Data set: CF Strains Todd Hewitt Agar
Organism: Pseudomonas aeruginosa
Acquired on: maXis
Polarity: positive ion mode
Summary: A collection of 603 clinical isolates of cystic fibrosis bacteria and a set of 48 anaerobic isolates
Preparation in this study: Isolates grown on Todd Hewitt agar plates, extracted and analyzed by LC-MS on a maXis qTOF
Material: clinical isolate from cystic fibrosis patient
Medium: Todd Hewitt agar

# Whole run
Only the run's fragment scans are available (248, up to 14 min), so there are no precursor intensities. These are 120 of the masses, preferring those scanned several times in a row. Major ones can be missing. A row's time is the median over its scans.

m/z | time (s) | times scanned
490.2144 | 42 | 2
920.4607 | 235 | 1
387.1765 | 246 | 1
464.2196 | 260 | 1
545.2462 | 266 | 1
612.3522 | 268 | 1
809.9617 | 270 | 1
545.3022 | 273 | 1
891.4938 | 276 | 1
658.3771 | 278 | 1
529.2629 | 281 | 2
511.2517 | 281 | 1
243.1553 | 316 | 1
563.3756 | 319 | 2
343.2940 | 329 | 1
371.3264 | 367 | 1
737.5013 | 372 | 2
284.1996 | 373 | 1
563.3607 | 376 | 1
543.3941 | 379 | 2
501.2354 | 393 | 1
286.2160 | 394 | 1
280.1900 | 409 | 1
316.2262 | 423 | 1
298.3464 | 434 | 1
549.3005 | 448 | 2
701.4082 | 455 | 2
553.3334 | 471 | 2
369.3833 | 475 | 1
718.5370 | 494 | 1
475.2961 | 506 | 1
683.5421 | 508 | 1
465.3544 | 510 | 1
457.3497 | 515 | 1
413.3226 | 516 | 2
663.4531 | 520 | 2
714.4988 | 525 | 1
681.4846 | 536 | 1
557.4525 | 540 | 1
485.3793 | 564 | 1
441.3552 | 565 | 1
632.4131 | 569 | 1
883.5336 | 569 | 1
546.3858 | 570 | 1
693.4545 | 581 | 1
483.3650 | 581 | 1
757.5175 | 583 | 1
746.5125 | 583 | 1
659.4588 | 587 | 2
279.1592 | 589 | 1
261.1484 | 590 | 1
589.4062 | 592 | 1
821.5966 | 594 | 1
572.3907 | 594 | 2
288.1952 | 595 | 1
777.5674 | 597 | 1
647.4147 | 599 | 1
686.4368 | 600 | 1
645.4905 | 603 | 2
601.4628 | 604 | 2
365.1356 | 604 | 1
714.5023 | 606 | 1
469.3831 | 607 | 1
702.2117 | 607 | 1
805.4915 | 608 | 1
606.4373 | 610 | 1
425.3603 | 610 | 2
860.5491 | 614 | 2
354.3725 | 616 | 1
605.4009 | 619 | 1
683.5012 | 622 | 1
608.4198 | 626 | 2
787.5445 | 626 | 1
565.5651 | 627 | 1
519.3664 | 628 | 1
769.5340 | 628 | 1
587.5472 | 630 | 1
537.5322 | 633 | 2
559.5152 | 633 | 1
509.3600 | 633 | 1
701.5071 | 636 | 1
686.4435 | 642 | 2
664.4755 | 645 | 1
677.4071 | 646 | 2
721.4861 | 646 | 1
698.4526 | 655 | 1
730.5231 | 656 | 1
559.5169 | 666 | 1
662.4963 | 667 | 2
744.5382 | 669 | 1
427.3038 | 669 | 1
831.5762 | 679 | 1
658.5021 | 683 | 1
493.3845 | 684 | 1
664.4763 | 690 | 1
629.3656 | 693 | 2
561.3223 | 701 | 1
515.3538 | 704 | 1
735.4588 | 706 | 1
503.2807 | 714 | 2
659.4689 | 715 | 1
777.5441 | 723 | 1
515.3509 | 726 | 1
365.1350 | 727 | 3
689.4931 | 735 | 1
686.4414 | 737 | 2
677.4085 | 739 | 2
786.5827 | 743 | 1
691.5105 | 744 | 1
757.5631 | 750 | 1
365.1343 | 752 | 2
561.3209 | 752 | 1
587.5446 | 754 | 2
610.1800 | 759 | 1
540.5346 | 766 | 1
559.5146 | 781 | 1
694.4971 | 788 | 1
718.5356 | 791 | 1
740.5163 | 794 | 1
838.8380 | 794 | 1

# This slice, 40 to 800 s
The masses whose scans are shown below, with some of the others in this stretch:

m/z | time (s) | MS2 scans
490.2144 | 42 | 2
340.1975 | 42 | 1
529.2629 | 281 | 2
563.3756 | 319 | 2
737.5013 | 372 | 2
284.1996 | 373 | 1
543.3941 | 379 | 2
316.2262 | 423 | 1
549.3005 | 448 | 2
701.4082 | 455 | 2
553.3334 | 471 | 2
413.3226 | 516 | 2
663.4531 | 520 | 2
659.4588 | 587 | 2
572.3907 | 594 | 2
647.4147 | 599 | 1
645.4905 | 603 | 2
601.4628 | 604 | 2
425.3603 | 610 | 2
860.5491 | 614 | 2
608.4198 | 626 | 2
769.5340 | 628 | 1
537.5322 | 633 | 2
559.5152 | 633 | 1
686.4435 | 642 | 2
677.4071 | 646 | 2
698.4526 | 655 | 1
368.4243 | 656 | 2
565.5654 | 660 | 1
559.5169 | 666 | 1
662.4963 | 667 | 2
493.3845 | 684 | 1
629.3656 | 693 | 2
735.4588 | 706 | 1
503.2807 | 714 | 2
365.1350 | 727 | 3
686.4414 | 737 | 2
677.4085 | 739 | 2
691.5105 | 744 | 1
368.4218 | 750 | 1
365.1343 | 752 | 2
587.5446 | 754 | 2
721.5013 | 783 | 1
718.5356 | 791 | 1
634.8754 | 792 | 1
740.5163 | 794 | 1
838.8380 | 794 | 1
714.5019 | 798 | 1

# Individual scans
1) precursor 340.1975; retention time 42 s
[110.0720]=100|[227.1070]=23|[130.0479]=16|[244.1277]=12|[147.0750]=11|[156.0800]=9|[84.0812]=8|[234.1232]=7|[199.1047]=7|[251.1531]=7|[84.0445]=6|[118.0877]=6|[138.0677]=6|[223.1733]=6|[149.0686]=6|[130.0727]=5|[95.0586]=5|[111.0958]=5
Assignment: Likely formula C15H25N5O4 ([M+H]+, ion C15H26N5O4+).
Peak assignments: 244.1277 = C10H18N3O4+ (C5H8N2 lost); 234.1232 = C12H16N3O2+; 156.0800 = C11H10N+; 147.0750 = C5H11N2O3+; 84.0812 = C5H10N+; 84.0445 = C4H6NO+
Candidates for C15H25N5O4 [M+H]+, with the chance of each: CCC(C)C(N)C(=O)NC(Cc1cnc[nH]1)C(=O)NC(C)C(=O)O 0.06; CC(C)CC(N)C(=O)NC(Cc1cnc[nH]1)C(=O)NC(C)C(=O)O 0.06; CC(C)CC(N)C(=O)NC(C)C(=O)NC(Cc1cnc[nH]1)C(=O)O 0.04; not listed 0.84

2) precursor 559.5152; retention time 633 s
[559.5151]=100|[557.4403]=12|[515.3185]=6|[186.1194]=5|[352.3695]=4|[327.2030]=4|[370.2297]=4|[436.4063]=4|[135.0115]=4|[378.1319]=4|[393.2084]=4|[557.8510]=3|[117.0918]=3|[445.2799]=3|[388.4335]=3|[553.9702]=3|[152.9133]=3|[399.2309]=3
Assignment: Best ion formula, uncertain: C34H68N2NaO2+. This ion alone may not settle the call.

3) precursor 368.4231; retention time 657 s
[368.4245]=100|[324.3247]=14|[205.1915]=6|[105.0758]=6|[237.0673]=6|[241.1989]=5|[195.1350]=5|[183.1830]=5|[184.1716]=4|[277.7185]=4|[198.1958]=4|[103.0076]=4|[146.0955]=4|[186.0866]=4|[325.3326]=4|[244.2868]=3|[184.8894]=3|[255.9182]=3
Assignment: Best ion formula, uncertain: C25H54N+. A better scan would help confirm this.

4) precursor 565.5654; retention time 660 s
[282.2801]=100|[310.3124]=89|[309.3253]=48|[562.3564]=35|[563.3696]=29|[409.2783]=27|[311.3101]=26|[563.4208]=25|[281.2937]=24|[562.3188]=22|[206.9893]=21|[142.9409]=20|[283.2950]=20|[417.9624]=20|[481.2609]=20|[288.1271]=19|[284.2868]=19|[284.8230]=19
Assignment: Best ion formula, uncertain: C36H73N2O2+. Much of the strong signal is not assigned to this ion.

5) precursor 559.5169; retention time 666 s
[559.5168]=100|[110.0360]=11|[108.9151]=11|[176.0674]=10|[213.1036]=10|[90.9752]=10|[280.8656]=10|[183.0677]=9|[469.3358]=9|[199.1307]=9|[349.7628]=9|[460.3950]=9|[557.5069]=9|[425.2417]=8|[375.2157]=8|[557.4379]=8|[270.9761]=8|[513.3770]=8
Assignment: Best ion formula, uncertain: C34H68N2NaO2+. This ion alone may not settle the call.

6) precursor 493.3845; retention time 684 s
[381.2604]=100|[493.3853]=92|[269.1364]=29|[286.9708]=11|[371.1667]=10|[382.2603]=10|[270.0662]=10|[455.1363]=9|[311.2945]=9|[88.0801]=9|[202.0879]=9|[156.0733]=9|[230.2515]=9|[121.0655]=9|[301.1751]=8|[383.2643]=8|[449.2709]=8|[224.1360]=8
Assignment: Likely formula C28H54O5 ([M+Na]+, ion C28H54NaO5+). A better scan would help confirm this.
Peak assignments: 493.3853 = precursor; 381.2604 = C20H38NaO5+; 311.2945 = C20H39O2+; 121.0655 = C8H9O+
Candidates for C28H54O5 [M+Na]+, with the chance of each: 2-ethylhexyl 6-[6-(2-ethylhexoxy)-6-oxohexoxy]hexanoate, CCCCC(CC)COC(=O)CCCCCOCCCCCC(=O)OCC(CC)CCCC 0.17; not listed 0.83

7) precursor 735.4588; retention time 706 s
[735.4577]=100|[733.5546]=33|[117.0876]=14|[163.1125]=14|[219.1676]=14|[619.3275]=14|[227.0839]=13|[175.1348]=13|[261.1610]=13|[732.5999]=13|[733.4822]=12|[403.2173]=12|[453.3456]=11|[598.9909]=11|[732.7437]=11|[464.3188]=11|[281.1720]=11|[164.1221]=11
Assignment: Unassigned.

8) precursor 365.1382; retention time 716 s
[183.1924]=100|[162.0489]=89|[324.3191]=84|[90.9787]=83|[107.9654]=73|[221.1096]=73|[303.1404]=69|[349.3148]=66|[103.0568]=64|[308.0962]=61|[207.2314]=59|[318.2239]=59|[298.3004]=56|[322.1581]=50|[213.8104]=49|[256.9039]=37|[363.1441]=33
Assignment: Best ion formula, uncertain: C20H22NaO5+. A better scan would help confirm this. Much of the strong signal is not assigned to this ion.

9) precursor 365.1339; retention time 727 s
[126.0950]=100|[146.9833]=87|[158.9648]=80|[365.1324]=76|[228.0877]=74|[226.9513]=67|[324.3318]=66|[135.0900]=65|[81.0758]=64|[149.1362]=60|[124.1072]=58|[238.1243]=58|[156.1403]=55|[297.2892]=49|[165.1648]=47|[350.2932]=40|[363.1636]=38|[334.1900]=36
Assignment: Best ion formula, uncertain: C20H22NaO5+. A better scan would help confirm this. Much of the strong signal is not assigned to this ion.

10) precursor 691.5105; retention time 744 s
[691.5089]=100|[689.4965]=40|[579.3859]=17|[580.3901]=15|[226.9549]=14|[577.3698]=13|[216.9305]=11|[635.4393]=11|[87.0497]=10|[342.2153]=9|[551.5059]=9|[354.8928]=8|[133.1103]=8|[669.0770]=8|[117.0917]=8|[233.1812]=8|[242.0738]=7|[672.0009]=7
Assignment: Best ion formula, uncertain: C39H72NaO8+. This ion alone may not settle the call.

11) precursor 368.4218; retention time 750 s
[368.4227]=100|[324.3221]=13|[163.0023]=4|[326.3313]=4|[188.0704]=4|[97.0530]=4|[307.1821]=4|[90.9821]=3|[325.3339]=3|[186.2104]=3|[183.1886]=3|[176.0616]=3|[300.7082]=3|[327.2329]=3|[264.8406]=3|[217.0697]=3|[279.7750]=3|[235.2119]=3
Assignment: Best ion formula, uncertain: C25H54N+. A better scan would help confirm this.

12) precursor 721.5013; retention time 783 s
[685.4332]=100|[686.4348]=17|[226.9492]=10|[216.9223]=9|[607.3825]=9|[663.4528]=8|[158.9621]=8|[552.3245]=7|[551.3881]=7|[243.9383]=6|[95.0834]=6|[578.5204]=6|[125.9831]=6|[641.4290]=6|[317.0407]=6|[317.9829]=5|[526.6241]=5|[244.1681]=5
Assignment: Best ion formula, uncertain: C38H74O10P+. A better scan would help confirm this. Much of the strong signal is not assigned to this ion.

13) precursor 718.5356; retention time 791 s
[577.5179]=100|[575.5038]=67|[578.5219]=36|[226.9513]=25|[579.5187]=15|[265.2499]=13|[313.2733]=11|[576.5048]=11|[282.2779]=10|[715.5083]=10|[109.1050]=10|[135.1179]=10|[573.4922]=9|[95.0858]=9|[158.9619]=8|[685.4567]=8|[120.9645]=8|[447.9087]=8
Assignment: PE 34:1, C39H76NO8P, [M+H]+; phosphatidylethanolamine by its class-specific fragments. Sum composition; the individual chains are not resolved.
Peak assignments: 577.5179 = C37H69O4+; 575.5038 = C37H67O4+; 313.2733 = C19H37O3+; 282.2779 = C18H36NO+; 265.2499 = C18H33O+; 95.0858 = C7H11+

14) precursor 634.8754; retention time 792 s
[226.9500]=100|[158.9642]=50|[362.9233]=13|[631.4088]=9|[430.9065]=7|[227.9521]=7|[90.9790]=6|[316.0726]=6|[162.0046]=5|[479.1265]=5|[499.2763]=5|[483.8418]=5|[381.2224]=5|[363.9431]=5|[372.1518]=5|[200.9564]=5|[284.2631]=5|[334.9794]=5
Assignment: Likely salt cluster ion. A better scan would help confirm this.

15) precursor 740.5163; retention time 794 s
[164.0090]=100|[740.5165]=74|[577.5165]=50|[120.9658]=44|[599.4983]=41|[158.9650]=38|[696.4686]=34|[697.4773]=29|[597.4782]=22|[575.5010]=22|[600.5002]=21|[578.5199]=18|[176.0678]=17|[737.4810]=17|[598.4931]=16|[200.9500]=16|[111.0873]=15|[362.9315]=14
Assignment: Elutes with scan 13, and the two masses fit one molecule, C39H76NO8P, as [M+H]+ there and [M+Na]+ here. The ion is then C39H76NNaO8P+.
Peak assignments: 740.5165 = precursor; 697.4773 = C37H71NaO8P+ (C2H5N lost); 600.5002 = C38H66NO4+; 599.4983 = C37H68NaO4+; 176.0678 = C8H11NNaO2+

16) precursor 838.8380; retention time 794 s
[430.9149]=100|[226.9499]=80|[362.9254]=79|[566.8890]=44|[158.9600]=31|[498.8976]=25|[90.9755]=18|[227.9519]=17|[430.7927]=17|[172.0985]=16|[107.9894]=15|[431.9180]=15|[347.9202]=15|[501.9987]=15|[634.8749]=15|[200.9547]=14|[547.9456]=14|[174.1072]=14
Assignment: Likely salt cluster ion. A better scan would help confirm this.

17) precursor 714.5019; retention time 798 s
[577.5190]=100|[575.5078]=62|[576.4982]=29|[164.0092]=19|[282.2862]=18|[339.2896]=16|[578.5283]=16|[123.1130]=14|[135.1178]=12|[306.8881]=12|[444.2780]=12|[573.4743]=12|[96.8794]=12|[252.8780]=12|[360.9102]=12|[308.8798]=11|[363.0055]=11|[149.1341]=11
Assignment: Best ion formula, uncertain: C37H74NNaO8P+. A better scan would help confirm this.
Peak assignments: 578.5283 = C33H73NO4P+; 339.2896 = C21H39O3+

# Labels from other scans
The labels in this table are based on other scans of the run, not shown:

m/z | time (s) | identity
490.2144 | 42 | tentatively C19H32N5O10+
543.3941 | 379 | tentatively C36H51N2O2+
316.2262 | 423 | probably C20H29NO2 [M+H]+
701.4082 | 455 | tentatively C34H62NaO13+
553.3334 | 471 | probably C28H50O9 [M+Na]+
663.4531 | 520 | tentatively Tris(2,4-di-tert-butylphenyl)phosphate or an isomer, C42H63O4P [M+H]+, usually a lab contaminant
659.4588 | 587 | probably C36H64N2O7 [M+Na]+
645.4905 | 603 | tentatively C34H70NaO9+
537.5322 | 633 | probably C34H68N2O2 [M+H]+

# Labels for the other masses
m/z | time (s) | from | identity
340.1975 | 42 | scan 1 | probably C15H25N5O4 [M+H]+
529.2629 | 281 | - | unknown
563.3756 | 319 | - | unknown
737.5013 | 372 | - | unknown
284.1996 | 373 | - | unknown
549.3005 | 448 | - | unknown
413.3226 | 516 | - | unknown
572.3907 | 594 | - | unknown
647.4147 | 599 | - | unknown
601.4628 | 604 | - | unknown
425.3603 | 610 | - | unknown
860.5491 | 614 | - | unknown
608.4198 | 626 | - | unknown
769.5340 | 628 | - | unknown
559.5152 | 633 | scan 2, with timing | probably [M+Na]+ of the molecule that gives 537.5322 (C34H68N2O2)
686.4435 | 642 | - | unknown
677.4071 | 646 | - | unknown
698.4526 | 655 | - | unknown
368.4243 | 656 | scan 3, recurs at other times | tentatively C25H54N+ (perhaps background, or a peak's tail)
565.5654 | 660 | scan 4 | tentatively C36H73N2O2+ (the spectrum may be mixed)
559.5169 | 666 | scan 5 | tentatively C34H68N2NaO2+
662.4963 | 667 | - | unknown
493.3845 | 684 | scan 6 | probably C28H54O5 [M+Na]+
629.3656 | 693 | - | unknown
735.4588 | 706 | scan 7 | unknown
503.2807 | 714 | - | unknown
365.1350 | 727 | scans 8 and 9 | tentatively C20H22NaO5+ (the spectrum may be mixed)
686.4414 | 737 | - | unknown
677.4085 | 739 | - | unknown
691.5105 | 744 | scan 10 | tentatively C39H72NaO8+
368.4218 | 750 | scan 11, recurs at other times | tentatively C25H54N+ (perhaps background, or a peak's tail)
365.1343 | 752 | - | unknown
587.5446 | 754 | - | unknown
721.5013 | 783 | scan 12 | tentatively C38H74O10P+ (the spectrum may be mixed)
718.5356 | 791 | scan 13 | PE 34:1, C39H76NO8P [M+H]+
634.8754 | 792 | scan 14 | probably a salt cluster ion
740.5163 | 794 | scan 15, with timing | probably [M+Na]+ of the molecule that gives 718.5356 (PE 34:1)
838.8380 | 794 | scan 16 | probably a salt cluster ion
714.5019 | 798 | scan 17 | tentatively C37H74NNaO8P+

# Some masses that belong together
- At 633 s, 2 masses probably come from one molecule, C34H68N2O2: 537.5322 [M+H]+ and 559.5152 [M+Na]+.
- At 791 s, 2 masses probably come from one molecule, PE 34:1 (C39H76NO8P): 718.5356 [M+H]+ and 740.5163 [M+Na]+.